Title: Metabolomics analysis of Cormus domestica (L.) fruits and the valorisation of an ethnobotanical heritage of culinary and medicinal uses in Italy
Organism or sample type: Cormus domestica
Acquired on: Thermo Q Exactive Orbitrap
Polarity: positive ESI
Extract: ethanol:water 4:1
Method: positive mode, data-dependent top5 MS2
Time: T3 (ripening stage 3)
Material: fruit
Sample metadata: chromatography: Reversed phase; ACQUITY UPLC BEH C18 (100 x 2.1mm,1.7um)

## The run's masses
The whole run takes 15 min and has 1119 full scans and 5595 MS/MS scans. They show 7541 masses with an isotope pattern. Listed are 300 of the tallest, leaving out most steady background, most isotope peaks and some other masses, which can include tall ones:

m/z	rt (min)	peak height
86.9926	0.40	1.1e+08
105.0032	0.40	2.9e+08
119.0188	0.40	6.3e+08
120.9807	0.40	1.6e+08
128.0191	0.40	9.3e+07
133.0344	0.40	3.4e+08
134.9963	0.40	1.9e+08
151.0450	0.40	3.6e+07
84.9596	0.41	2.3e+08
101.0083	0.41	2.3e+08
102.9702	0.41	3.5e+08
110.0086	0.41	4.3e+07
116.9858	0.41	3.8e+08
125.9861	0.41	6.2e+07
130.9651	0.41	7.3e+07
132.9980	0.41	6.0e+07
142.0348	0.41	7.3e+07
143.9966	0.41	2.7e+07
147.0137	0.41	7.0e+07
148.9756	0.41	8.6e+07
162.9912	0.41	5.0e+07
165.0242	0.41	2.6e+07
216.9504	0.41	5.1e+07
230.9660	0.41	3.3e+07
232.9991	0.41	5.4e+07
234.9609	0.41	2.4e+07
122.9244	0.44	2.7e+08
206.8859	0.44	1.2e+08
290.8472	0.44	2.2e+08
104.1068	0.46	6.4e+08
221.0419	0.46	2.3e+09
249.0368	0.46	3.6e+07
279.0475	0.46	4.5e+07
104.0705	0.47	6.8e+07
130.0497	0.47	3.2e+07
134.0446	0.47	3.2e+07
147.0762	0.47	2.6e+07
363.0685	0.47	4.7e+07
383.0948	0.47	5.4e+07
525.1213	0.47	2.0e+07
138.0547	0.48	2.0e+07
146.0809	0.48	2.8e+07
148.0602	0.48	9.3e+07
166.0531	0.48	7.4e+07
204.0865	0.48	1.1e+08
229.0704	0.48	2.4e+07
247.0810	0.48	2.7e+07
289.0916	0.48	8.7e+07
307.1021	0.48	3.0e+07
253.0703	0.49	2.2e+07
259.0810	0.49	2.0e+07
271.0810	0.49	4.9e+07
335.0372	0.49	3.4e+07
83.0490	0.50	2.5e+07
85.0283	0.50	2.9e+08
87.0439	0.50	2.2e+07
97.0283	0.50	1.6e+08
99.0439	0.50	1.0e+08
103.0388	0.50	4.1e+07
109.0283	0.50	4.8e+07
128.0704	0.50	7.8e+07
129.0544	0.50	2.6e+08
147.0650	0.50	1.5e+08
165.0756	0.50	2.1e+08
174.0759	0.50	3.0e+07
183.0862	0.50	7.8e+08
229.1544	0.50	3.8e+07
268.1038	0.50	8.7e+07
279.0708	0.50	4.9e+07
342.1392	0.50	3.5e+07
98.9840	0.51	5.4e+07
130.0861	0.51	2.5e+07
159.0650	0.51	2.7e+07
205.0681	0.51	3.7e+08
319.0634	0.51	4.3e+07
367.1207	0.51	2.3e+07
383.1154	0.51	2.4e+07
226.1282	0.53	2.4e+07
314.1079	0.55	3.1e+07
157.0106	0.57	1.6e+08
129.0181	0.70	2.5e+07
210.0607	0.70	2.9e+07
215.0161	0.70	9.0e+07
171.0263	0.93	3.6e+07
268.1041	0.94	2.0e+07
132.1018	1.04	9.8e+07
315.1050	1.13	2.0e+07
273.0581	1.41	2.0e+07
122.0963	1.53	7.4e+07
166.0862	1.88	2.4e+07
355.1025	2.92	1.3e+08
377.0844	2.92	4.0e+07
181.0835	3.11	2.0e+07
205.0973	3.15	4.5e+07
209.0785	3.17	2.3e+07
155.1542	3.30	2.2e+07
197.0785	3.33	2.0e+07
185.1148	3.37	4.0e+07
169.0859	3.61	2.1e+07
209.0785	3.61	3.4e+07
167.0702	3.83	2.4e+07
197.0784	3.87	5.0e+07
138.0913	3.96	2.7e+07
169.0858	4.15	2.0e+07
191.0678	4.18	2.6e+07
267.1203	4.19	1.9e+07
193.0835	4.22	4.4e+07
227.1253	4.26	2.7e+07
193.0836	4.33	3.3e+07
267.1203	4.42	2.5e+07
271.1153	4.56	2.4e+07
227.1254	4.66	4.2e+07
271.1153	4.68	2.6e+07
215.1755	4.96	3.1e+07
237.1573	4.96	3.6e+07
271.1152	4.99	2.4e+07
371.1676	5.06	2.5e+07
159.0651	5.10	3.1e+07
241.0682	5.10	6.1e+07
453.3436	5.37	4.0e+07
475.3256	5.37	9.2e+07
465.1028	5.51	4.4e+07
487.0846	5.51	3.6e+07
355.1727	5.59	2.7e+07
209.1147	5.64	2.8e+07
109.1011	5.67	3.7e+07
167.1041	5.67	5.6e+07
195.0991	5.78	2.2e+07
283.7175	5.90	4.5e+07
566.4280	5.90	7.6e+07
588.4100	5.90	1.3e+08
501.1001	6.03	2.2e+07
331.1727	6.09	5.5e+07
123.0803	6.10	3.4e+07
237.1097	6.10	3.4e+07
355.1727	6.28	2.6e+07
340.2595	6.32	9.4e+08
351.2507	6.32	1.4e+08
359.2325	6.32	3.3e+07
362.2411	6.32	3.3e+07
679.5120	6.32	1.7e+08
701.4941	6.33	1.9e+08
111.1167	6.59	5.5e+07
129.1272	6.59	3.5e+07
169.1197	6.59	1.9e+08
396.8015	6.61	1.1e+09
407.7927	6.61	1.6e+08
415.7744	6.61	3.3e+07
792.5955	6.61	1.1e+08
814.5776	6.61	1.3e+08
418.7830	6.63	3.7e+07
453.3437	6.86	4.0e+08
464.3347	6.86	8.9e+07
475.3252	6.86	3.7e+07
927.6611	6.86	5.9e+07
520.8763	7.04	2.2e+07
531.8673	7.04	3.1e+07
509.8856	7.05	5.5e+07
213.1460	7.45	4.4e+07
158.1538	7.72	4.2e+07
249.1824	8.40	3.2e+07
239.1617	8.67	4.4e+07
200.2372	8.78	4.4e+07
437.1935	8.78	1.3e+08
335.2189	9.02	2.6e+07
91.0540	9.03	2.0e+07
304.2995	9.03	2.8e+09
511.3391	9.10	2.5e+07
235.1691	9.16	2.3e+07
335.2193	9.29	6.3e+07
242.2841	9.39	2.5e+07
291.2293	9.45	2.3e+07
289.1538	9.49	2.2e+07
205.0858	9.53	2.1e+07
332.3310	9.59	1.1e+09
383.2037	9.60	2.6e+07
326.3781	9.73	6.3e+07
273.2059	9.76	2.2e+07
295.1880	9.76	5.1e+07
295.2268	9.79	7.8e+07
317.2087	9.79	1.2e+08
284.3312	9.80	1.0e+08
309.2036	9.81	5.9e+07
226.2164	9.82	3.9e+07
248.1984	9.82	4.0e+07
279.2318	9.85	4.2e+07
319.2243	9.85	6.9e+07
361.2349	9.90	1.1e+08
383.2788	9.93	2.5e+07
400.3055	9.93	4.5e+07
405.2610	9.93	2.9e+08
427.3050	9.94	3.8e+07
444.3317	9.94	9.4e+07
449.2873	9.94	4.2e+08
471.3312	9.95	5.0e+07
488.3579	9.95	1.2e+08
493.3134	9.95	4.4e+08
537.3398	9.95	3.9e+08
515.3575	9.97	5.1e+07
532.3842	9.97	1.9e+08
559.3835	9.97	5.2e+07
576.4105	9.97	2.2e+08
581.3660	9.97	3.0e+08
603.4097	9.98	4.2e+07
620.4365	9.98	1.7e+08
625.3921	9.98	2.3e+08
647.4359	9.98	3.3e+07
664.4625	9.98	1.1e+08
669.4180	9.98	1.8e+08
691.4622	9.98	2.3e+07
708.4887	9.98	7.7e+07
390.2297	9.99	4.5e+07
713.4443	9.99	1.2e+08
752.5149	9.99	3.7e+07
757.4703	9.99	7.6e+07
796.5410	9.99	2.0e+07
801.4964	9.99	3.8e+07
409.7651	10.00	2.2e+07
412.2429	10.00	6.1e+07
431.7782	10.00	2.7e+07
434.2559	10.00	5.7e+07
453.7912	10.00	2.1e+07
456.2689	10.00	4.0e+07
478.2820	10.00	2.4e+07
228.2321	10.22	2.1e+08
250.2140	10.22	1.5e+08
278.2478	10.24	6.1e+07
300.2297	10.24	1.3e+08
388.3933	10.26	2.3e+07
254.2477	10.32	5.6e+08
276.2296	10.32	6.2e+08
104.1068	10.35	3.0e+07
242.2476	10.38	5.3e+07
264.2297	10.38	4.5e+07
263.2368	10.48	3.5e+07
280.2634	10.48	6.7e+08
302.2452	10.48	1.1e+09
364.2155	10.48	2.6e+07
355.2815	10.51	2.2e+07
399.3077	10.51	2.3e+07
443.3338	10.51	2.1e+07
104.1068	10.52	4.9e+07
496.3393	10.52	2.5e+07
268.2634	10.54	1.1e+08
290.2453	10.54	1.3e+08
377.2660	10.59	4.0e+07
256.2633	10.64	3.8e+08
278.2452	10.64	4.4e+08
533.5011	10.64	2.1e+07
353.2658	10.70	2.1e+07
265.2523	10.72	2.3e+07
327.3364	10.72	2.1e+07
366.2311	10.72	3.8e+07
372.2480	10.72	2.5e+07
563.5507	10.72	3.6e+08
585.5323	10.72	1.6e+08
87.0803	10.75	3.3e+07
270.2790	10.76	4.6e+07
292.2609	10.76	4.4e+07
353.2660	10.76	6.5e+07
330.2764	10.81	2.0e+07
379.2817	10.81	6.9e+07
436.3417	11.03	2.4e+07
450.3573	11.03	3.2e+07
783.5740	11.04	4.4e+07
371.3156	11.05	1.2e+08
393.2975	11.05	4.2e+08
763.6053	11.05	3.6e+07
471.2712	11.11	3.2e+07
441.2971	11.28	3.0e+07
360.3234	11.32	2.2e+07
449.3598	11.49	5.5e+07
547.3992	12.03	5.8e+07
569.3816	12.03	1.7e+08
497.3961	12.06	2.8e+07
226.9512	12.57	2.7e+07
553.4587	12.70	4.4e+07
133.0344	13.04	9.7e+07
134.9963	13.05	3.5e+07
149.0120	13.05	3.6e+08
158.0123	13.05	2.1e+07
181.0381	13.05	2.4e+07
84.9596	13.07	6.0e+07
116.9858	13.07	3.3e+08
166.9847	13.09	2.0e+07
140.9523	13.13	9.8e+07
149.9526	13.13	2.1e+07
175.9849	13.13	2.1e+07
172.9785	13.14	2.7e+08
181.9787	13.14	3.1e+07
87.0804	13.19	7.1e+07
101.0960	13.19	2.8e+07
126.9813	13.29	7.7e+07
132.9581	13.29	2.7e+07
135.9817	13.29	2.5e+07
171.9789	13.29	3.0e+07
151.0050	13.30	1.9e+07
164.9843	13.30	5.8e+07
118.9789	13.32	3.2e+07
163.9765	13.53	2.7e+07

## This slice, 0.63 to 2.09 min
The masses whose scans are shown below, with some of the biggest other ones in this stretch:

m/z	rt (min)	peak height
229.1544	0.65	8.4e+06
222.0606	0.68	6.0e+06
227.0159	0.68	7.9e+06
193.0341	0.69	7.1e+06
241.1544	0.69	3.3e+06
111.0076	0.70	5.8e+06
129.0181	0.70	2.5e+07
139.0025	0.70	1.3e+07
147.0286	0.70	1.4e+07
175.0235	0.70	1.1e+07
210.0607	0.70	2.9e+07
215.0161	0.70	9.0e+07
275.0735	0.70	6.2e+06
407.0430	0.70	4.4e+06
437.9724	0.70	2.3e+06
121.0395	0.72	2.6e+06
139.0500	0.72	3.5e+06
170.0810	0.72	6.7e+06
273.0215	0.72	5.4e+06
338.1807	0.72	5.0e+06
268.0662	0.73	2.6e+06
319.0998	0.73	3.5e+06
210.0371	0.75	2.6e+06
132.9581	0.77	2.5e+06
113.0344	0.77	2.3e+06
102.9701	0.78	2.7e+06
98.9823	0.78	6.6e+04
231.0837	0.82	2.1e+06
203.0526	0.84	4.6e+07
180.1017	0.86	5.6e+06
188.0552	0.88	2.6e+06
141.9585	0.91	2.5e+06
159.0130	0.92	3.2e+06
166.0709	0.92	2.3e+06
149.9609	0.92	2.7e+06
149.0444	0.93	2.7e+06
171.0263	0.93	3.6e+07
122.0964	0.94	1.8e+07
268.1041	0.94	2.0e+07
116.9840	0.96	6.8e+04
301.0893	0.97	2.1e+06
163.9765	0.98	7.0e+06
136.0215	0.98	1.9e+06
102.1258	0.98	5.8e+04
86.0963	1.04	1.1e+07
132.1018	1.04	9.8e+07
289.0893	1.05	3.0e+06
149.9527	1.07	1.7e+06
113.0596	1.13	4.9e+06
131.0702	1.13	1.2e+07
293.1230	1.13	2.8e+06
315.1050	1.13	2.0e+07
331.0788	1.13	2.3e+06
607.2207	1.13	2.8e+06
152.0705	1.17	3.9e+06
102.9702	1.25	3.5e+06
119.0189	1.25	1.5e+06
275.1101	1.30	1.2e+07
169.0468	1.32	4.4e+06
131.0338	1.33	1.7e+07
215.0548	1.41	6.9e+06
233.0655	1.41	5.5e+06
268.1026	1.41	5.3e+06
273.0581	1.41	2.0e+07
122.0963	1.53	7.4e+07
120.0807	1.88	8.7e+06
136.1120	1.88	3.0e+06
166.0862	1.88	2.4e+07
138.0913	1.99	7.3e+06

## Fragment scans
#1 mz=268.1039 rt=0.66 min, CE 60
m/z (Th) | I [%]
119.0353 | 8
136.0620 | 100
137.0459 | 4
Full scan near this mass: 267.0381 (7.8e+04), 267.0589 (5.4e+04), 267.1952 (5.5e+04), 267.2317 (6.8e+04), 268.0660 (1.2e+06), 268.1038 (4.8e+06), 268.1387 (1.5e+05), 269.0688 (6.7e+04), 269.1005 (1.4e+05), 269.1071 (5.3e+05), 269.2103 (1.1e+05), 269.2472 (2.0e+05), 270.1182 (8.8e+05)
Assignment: Likely Adenosine, Nc1ncnc2c1ncn2C1OC(CO)C(O)C1O (C10H13N5O4, [M+H]+). (p = 0.84). Class: Purine nucleosides.
Fragment ions:
- 136.0620 C5H6N5+ protonated adenine
- 119.0353 C5H3N4+ (C5H11NO4 lost)
Ranked candidates for C10H13N5O4 [M+H]+:
- 84% Adenosine, Nc1ncnc2c1ncn2C1OC(CO)C(O)C1O
- 16% not listed

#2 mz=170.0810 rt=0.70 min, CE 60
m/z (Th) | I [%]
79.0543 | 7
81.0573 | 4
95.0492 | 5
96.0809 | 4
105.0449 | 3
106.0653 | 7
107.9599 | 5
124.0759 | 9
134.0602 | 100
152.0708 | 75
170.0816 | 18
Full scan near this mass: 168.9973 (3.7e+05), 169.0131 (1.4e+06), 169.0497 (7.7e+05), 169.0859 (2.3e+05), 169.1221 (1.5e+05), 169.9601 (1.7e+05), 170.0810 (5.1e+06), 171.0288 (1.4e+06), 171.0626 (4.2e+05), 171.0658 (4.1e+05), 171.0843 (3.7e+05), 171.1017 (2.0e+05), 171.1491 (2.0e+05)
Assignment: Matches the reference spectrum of pyridoxine. Formula C8H11NO3, ion [M+H]+, structure Cc1ncc(CO)c(CO)c1O. Class: Pyridines and derivatives.
Fragment ions:
- 170.0816 precursor
- 152.0708 C8H10NO2+ (H2O lost)
- 134.0602 C8H8NO+ (2 H2O lost)
- 124.0759 C7H10NO+ (CH2O2 lost)
- 106.0653 C7H8N+ (CH2O2 + H2O lost)
- 96.0809 C6H10N+ (C2H2O3 lost)
- 79.0543 C6H7+ (C2H5NO3 lost)

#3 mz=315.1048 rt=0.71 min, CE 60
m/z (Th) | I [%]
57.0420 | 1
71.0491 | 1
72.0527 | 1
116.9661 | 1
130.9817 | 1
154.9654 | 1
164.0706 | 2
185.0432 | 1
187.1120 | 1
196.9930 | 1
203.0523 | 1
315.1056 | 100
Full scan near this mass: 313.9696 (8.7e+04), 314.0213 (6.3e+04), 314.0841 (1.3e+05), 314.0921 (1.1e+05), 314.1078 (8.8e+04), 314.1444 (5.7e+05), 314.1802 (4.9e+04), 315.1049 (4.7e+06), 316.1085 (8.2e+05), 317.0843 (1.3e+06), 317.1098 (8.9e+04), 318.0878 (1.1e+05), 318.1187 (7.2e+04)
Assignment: Tentative composition C12H20NaO8+. This scan alone may not settle the call.

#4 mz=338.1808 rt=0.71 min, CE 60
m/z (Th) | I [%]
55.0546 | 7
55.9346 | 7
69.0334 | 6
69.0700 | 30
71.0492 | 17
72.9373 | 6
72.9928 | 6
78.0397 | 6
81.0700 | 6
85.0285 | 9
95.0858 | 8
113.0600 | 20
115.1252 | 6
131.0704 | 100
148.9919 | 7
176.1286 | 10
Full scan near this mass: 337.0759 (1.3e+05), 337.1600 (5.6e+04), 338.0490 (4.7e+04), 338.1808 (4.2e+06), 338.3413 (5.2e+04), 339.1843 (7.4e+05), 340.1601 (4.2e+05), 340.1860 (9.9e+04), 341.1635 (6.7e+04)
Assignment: Tentative composition C14H28NO8+. (p = 0.89).
Fragment ions:
- 176.1286 C8H18NO3+ (C6H10O5 lost)
- 131.0704 C6H11O3+
- 113.0600 C6H9O2+
- 95.0858 C7H11+
- 85.0285 C4H5O2+
- 81.0700 C6H9+
- 72.9928 C2HO3+
- 71.0492 C4H7O+
- 69.0700 C5H9+
- 69.0334 C4H5O+
- 55.0546 C4H7+

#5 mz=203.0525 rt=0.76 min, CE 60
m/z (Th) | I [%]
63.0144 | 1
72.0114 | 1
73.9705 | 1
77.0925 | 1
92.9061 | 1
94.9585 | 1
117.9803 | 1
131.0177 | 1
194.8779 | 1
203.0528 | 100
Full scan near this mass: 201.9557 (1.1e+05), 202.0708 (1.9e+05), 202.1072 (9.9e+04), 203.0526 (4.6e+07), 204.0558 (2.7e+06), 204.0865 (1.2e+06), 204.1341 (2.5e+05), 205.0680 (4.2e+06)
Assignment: The ion is C6H12NaO6+. This scan alone may not settle the call.

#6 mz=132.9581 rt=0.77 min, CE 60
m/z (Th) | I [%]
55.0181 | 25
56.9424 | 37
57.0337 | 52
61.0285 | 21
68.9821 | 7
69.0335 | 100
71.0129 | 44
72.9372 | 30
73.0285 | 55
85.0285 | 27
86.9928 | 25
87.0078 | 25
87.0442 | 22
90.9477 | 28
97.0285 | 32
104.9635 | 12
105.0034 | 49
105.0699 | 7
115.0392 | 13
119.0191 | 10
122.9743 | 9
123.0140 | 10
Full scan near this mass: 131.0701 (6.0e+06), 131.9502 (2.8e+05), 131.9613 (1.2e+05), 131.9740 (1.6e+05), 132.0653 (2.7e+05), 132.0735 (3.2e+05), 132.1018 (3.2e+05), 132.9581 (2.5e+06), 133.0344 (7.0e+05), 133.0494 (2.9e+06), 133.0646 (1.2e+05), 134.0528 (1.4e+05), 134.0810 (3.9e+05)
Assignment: Likely iron adduct ion: FeC2H5O3+. (p = 0.97) The spectrum may be mixed.

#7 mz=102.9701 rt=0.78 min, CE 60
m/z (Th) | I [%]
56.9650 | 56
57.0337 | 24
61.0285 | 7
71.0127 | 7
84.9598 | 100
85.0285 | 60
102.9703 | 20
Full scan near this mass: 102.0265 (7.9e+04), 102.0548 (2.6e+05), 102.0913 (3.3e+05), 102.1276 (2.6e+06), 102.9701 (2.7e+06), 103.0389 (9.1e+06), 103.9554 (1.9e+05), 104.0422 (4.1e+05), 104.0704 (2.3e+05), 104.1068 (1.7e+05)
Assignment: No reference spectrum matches. No confident formula. Neutral losses: H2O to 84.9598, CH2O2 to 56.9650. The spectrum may be mixed.

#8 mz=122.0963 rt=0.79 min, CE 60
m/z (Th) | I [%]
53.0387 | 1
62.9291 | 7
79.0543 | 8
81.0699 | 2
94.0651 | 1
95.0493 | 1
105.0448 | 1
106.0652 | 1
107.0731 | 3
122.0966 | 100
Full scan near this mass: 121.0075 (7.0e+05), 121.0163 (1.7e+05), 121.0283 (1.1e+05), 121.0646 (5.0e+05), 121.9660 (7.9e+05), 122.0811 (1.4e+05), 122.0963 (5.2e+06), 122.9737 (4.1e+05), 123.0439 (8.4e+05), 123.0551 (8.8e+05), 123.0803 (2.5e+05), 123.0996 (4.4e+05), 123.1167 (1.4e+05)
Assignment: Likely formula C8H11N ([M+H]+, ion C8H12N+). (p = 0.80). Class: Pyridines and derivatives.
Fragment ions:
- 122.0966 precursor
- 107.0731 C7H9N+•
- 106.0652 C7H8N+ (CH4 lost)
- 94.0651 C6H8N+ (C2H4 lost)
- 81.0699 C6H9+ (C2H3N lost)
- 79.0543 C6H7+ (C2H5N lost)
- 53.0387 C4H5+ (C4H7N lost)
Ranked candidates for C8H11N [M+H]+:
- 43% 2,4,6-Trimethylpyridine, Cc1cc(C)nc(C)c1
- 4% 2,3,6-trimethylpyridine, Cc1ccc(C)c(C)n1
- 53% not listed

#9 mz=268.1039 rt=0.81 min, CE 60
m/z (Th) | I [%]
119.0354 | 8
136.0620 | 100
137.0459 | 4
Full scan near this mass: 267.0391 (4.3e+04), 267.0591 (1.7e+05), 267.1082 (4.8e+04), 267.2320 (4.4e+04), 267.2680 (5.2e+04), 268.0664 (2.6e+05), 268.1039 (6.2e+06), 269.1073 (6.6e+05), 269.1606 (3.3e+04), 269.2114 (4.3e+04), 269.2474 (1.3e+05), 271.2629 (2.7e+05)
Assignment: Likely Adenosine, Nc1ncnc2c1ncn2C1OC(CO)C(O)C1O (C10H13N5O4, [M+H]+). (p = 0.84). Class: Purine nucleosides.
Fragment ions:
- 136.0620 C5H6N5+ protonated adenine
- 119.0354 C5H3N4+ (C5H11NO4 lost)
Ranked candidates for C10H13N5O4 [M+H]+:
- 84% Adenosine, Nc1ncnc2c1ncn2C1OC(CO)C(O)C1O
- 16% not listed

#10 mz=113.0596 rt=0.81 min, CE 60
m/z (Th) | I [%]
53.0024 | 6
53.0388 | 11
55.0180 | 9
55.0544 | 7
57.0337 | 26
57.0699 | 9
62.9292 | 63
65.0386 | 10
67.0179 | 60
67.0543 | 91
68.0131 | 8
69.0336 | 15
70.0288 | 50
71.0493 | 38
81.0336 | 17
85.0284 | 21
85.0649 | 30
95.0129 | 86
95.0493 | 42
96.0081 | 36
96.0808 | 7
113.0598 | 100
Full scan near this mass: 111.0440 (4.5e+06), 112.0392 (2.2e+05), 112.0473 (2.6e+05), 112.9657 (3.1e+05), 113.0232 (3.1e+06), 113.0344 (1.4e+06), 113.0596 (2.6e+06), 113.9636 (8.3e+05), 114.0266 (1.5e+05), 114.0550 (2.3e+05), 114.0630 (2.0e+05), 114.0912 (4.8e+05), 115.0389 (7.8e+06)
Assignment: Likely formula C6H8O2 ([M+H]+, ion C6H9O2+). (p = 0.85) The spectrum may be mixed.
Fragment ions:
- 113.0598 precursor
- 95.0493 C6H7O+ (H2O lost)
- 85.0649 C5H9O+ (CO lost)
- 85.0284 C4H5O2+ (C2H4 lost)
- 81.0336 C5H5O+ (CH4O lost)
- 71.0493 C4H7O+ (C2H2O lost)
- 69.0336 C4H5O+ (C2H4O lost)
- 67.0543 C5H7+ (CH2O2 lost)
- 67.0179 C4H3O+ (C2H6O lost)
- 65.0386 C5H5+ (CH4O2 lost)
- 57.0699 C4H9+ (C2O2 lost)
- 57.0337 C3H5O+ (C3H4O lost)
- 55.0544 C4H7+ (C2H2O2 lost)
- 55.0180 C3H3O+ (C3H6O lost)
- 53.0388 C4H5+ (C2H4O2 lost)
- 53.0024 C3HO+ (C3H8O lost)

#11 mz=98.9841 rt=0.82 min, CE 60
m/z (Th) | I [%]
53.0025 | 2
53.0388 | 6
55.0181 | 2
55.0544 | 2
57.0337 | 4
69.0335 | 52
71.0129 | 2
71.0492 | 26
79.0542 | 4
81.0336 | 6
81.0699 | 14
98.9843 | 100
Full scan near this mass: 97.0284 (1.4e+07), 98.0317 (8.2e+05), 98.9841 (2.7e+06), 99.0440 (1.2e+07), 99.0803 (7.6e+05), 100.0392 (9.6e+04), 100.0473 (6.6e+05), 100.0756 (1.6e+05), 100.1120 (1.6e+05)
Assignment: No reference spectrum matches. No confident formula. The spectrum may be mixed.

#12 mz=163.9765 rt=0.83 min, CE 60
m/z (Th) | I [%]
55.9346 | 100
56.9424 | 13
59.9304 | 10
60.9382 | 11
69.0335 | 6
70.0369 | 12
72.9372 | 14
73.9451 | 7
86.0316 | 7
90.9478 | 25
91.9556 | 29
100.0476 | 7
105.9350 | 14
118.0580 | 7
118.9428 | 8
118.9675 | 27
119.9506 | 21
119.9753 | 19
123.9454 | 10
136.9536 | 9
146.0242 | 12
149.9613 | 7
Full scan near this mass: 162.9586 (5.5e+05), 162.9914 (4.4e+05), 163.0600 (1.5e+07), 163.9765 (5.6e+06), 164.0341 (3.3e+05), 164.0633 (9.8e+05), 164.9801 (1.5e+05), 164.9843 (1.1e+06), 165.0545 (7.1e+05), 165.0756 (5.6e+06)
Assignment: Reads as inorganic or metal-containing ion. (p = 0.80)

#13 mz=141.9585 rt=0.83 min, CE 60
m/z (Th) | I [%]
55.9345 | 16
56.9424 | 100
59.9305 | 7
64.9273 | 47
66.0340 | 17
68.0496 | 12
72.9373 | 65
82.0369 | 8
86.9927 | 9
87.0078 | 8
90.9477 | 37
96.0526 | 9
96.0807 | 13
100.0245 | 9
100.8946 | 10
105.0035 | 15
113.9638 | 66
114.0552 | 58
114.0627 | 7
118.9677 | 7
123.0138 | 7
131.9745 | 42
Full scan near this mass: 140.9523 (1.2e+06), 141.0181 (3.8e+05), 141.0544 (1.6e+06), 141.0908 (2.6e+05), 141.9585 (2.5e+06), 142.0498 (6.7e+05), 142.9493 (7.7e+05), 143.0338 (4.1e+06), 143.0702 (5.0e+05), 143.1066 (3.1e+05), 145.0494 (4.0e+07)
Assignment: Reads as inorganic or metal-containing ion. (p = 0.80)

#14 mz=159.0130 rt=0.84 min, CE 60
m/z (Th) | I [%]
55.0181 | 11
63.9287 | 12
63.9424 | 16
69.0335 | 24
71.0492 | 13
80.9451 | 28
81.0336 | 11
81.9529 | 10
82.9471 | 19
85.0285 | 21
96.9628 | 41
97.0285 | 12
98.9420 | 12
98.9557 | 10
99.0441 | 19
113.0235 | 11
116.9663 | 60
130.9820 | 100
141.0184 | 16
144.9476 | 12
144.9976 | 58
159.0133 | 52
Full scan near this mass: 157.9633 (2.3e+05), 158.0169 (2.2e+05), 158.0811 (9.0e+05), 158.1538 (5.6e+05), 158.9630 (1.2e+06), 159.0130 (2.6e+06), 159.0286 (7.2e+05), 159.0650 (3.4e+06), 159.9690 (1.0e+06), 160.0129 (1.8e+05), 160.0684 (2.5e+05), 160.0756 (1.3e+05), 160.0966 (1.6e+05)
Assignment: Reads as inorganic or metal-containing ion. (p = 0.80) The spectrum may be mixed.

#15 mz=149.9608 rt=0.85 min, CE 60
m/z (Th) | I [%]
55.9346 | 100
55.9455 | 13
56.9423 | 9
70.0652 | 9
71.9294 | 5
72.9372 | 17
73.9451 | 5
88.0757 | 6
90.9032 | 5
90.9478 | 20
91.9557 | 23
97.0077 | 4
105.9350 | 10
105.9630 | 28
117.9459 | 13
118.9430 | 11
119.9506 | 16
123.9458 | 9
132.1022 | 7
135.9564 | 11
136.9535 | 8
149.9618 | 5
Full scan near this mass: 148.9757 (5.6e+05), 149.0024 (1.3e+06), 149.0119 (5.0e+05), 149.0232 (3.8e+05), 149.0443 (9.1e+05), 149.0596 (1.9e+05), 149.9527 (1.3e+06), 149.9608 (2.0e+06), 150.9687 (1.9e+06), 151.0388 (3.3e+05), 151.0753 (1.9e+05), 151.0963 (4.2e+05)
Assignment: Reads as inorganic or metal-containing ion. (p = 0.80) The spectrum may be mixed.

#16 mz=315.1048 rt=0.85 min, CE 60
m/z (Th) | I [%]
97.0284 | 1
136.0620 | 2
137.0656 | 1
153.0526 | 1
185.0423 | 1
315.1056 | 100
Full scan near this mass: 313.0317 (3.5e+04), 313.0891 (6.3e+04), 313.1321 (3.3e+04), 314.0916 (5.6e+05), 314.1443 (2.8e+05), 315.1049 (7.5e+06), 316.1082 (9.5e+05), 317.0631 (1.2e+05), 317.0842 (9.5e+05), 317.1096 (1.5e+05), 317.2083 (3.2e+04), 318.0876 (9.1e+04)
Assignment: Tentative composition C12H20NaO8+. This scan alone may not settle the call. (p = 0.87).
Fragment ions:
- 315.1056 precursor
- 185.0423 C6H10NaO5+ (C6H10O3 lost)
- 153.0526 C6H10NaO3+ (C6H10O5 lost)
- 97.0284 C5H5O2+
Ranked candidates for C12H20O8 [M+Na]+:
- 7% CC(=CCCOC1OC(CO)C(O)C(O)C1O)C(=O)O
- 3% CC(OC1OC(CO)C(O)C(O)C1O)C1CCC(=O)O1
- 90% not listed

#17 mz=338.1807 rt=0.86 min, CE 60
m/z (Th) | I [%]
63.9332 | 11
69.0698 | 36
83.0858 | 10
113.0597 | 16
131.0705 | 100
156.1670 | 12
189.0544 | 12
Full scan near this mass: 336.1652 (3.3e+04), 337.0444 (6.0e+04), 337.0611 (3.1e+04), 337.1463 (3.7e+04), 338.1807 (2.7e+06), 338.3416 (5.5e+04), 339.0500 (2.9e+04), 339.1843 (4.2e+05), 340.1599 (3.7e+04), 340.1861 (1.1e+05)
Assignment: Likely formula C14H24O8 ([M+NH4]+, ion C14H28NO8+). (p = 0.84).
Fragment ions:
- 131.0705 C6H11O3+
- 113.0597 C6H9O2+
- 83.0858 C6H11+
- 69.0698 C5H9+

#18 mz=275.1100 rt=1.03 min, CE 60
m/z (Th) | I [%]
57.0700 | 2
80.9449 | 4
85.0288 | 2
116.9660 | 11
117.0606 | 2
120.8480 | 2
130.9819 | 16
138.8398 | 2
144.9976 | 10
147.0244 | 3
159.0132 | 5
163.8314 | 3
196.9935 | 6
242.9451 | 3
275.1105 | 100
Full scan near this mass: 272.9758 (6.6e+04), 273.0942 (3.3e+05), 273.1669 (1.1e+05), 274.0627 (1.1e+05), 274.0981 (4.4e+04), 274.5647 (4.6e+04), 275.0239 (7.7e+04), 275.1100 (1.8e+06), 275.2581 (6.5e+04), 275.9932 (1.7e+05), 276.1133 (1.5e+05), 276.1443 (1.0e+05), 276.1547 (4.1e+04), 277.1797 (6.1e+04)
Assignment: Tentative composition C10H20NaO7+. This scan alone may not settle the call.

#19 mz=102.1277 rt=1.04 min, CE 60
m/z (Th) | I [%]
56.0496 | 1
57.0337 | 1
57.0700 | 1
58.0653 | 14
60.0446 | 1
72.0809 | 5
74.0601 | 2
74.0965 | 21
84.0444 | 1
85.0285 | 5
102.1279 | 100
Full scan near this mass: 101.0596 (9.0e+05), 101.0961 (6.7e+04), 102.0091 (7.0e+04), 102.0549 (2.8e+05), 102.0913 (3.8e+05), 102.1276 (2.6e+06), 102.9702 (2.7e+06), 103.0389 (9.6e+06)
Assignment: Likely formula C6H15N ([M+H]+, ion C6H16N+). (p = 0.89). Class: Organonitrogen compounds.
Fragment ions:
- 102.1279 precursor
- 74.0965 C4H12N+ (C2H4 lost)
- 72.0809 C4H10N+ (C2H6 lost)
- 58.0653 C3H8N+ (C3H8 lost)
- 57.0700 C4H9+ (C2H7N lost)
Ranked candidates for C6H15N [M+H]+:
- 55% Triethylamine, CCN(CC)CC
- 45% not listed

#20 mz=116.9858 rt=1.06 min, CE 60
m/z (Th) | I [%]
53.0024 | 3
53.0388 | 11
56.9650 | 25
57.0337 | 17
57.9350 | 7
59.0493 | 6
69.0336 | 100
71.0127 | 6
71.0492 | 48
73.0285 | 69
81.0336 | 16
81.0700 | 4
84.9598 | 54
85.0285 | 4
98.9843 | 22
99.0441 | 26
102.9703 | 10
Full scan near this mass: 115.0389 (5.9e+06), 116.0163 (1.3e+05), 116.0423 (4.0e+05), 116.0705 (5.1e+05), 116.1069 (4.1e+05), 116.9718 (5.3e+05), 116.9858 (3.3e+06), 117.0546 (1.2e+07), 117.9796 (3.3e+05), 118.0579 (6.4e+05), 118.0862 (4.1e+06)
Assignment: Reads as inorganic or metal-containing ion. This scan alone may not settle the call. (p = 0.78) The spectrum may be mixed.

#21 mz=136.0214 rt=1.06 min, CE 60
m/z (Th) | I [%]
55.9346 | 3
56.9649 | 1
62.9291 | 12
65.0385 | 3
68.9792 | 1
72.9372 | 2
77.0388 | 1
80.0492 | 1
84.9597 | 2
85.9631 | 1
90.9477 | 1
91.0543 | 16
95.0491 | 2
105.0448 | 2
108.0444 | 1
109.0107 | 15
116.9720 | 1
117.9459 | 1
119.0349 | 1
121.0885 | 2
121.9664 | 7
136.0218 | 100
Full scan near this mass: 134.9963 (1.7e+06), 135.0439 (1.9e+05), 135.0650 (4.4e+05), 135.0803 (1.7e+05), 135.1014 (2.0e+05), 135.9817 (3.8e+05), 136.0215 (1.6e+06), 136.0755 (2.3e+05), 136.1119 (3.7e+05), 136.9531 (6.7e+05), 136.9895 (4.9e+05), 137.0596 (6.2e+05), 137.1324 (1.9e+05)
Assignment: Tentative composition C7H6NS+.

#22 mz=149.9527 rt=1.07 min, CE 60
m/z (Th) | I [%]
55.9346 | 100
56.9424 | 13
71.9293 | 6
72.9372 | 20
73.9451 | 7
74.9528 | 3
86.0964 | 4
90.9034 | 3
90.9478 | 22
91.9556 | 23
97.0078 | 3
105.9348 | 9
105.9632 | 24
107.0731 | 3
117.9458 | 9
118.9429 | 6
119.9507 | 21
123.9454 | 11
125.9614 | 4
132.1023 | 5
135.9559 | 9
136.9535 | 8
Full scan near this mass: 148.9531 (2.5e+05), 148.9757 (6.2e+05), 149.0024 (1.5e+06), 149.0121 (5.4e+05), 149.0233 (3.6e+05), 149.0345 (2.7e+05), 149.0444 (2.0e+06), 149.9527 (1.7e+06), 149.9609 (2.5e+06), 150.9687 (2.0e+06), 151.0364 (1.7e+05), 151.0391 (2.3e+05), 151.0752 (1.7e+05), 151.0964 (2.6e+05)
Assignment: Reads as inorganic or metal-containing ion. (p = 0.80) The spectrum may be mixed.

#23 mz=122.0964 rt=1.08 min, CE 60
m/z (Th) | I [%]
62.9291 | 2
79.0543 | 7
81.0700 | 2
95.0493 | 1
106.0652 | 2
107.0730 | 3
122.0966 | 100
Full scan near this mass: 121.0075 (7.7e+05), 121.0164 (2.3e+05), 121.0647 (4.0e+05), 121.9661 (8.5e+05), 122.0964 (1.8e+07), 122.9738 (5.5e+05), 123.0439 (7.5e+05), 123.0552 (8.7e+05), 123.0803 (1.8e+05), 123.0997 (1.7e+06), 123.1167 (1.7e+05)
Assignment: Likely formula C8H11N ([M+H]+, ion C8H12N+). (p = 0.79). Class: Pyridines and derivatives.
Fragment ions:
- 122.0966 precursor
- 107.0730 C7H9N+•
- 106.0652 C7H8N+ (CH4 lost)
- 81.0700 C6H9+ (C2H3N lost)
- 79.0543 C6H7+ (C2H5N lost)
Ranked candidates for C8H11N [M+H]+:
- 43% 2,4,6-Trimethylpyridine, Cc1cc(C)nc(C)c1
- 4% 2,3,6-trimethylpyridine, Cc1ccc(C)c(C)n1
- 53% not listed

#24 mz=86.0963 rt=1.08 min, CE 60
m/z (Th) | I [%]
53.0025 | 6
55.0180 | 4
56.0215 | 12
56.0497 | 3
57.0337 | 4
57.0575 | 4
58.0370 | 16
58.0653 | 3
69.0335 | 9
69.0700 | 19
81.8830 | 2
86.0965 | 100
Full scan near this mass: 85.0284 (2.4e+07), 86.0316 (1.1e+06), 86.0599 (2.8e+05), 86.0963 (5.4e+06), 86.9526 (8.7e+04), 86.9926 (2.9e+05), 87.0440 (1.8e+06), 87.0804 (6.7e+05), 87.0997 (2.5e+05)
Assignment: The ion is C5H12N+. Possibly formed in the source.

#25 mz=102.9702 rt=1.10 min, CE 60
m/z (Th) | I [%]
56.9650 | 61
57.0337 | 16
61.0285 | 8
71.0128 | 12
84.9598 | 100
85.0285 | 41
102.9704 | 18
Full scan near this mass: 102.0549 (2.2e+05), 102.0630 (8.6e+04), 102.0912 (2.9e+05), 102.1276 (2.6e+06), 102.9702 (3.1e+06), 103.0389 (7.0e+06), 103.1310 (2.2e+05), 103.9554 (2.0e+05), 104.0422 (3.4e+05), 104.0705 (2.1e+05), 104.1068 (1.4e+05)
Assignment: Reads as inorganic or metal-containing ion. (p = 0.80) The spectrum may be mixed.

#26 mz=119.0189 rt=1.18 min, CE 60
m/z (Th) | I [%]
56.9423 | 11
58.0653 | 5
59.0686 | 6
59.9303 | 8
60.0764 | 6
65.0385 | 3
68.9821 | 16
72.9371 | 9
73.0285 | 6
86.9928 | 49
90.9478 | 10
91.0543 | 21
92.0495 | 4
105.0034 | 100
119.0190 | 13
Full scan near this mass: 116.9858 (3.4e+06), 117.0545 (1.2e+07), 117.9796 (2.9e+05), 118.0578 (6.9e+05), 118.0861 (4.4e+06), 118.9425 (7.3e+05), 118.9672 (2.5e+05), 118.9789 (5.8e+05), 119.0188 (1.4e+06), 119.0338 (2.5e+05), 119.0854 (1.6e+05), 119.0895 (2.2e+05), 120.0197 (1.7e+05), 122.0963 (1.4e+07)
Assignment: Likely magnesium adduct ion: MgC2H7O4+. (p = 0.82) The spectrum may be mixed.

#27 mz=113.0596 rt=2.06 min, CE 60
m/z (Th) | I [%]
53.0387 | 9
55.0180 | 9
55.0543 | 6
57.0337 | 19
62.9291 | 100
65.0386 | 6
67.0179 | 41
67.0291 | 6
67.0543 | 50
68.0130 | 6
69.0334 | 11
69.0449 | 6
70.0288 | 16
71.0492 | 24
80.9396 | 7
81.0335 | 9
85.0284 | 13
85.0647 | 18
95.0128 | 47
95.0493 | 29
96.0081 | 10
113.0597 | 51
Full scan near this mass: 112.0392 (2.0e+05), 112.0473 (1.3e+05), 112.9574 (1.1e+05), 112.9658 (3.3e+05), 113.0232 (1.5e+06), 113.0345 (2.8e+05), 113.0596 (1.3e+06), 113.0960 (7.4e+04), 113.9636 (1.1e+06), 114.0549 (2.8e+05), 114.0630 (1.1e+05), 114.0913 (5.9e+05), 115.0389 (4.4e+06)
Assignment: Likely formula C6H8O2 ([M+H]+, ion C6H9O2+). (p = 0.85) The spectrum may be mixed.
Fragment ions:
- 113.0597 precursor
- 95.0493 C6H7O+ (H2O lost)
- 85.0647 C5H9O+ (CO lost)
- 85.0284 C4H5O2+ (C2H4 lost)
- 81.0335 C5H5O+ (CH4O lost)
- 71.0492 C4H7O+ (C2H2O lost)
- 69.0334 C4H5O+ (C2H4O lost)
- 67.0543 C5H7+ (CH2O2 lost)
- 67.0179 C4H3O+ (C2H6O lost)
- 65.0386 C5H5+ (CH4O2 lost)
- 57.0337 C3H5O+ (C3H4O lost)
- 55.0543 C4H7+ (C2H2O2 lost)
- 55.0180 C3H3O+ (C3H6O lost)
- 53.0387 C4H5+ (C2H4O2 lost)

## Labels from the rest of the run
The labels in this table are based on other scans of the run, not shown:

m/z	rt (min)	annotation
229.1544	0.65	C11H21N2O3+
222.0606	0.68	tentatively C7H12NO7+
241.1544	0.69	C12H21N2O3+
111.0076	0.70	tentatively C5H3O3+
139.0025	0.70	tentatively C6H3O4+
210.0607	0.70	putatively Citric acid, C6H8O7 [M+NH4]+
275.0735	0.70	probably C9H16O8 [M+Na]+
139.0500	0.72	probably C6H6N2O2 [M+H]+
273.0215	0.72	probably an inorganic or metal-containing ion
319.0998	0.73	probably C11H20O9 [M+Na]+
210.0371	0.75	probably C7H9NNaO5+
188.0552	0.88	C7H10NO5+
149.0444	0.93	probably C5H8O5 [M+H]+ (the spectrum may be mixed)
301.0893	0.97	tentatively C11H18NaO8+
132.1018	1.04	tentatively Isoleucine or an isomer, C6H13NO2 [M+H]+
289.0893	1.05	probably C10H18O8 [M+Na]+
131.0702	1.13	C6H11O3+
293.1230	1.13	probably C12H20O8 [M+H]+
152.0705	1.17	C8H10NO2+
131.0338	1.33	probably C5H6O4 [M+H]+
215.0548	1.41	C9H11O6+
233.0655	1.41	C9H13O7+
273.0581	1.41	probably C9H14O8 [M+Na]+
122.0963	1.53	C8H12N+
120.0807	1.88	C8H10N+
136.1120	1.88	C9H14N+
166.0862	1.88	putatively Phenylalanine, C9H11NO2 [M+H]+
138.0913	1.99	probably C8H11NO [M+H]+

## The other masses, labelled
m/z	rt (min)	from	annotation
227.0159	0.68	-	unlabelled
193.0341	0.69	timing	probably [M+H]+ of the molecule that gives 210.0607 (putatively Citric acid)
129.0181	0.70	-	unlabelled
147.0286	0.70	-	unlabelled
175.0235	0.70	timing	probably [M+H-H2O]+ of the molecule that gives 210.0607 (putatively Citric acid)
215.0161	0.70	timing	probably [M+Na]+ of the molecule that gives 210.0607 (putatively Citric acid)
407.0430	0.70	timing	probably [2M+Na]+ of the molecule that gives 210.0607 (putatively Citric acid)
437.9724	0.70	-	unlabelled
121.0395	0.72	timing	probably [M+H-H2O]+ of the molecule that gives 139.0500 (C6H6N2O2)
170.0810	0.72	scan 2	putatively pyridoxine, C8H11NO3 [M+H]+
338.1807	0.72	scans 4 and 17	probably C14H24O8 [M+NH4]+
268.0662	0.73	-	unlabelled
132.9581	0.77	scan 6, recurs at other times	probably an iron adduct ion (perhaps background, or a peak's tail)
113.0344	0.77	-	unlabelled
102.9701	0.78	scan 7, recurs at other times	unlabelled (perhaps background, or a peak's tail)
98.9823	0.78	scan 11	unlabelled
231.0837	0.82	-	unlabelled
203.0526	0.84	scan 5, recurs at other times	probably C6H12NaO6+ (perhaps background, or a peak's tail)
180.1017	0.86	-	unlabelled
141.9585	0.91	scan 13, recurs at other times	probably an inorganic or metal-containing ion (perhaps background, or a peak's tail)
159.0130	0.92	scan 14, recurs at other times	probably an inorganic or metal-containing ion (perhaps background, or a peak's tail)
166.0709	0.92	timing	probably [M+NH4]+ of the molecule that gives 149.0444 (C5H8O5)
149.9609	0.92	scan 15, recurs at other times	probably an inorganic or metal-containing ion (perhaps background, or a peak's tail)
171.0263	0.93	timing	probably [M+Na]+ of the molecule that gives 149.0444 (C5H8O5)
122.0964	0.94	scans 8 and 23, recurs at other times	probably C8H11N [M+H]+ (perhaps background, or a peak's tail)
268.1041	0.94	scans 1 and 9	likely Adenosine, C10H13N5O4 [M+H]+
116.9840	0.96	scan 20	probably an inorganic or metal-containing ion
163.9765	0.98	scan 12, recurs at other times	probably an inorganic or metal-containing ion (perhaps background, or a peak's tail)
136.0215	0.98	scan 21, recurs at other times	tentatively C7H6NS+ (perhaps background, or a peak's tail)
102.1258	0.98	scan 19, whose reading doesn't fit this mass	unlabelled
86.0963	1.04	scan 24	probably C5H12N+
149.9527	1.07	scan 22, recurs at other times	probably an inorganic or metal-containing ion (perhaps background, or a peak's tail)
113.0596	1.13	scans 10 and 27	probably C6H8O2 [M+H]+ (the spectrum may be mixed)
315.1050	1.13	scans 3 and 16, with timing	probably [M+Na]+ of the molecule that gives 293.1230 (C12H20O8)
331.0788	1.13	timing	probably [M+K]+ of the molecule that gives 293.1230 (C12H20O8)
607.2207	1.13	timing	probably [2M+Na]+ of the molecule that gives 293.1230 (C12H20O8)
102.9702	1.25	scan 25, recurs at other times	probably an inorganic or metal-containing ion (perhaps background, or a peak's tail)
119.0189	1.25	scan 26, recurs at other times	probably a magnesium adduct ion (perhaps background, or a peak's tail)
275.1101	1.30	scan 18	tentatively C10H20NaO7+
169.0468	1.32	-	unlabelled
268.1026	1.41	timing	probably [M+NH4]+ of the molecule that gives 273.0581 (C9H14O8)

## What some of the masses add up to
- At 0.70 min, 5 masses probably come from one molecule, putatively Citric acid (C6H8O7): 210.0607 [M+NH4]+, 193.0341 [M+H]+, 215.0161 [M+Na]+, 175.0235 [M+H-H2O]+ and 407.0430 [2M+Na]+.
- At 0.72 min, 2 masses probably come from one molecule, C6H6N2O2: 139.0500 [M+H]+ and 121.0395 [M+H-H2O]+.
- At 0.93 min, 3 masses probably come from one molecule, C5H8O5: 149.0444 [M+H]+, 171.0263 [M+Na]+ and 166.0709 [M+NH4]+.
- At 1.13 min, 4 masses probably come from one molecule, C12H20O8: 293.1230 [M+H]+, 315.1050 [M+Na]+, 331.0788 [M+K]+ and 607.2207 [2M+Na]+.
- At 1.41 min, 2 masses probably come from one molecule, C9H14O8: 273.0581 [M+Na]+ and 268.1026 [M+NH4]+.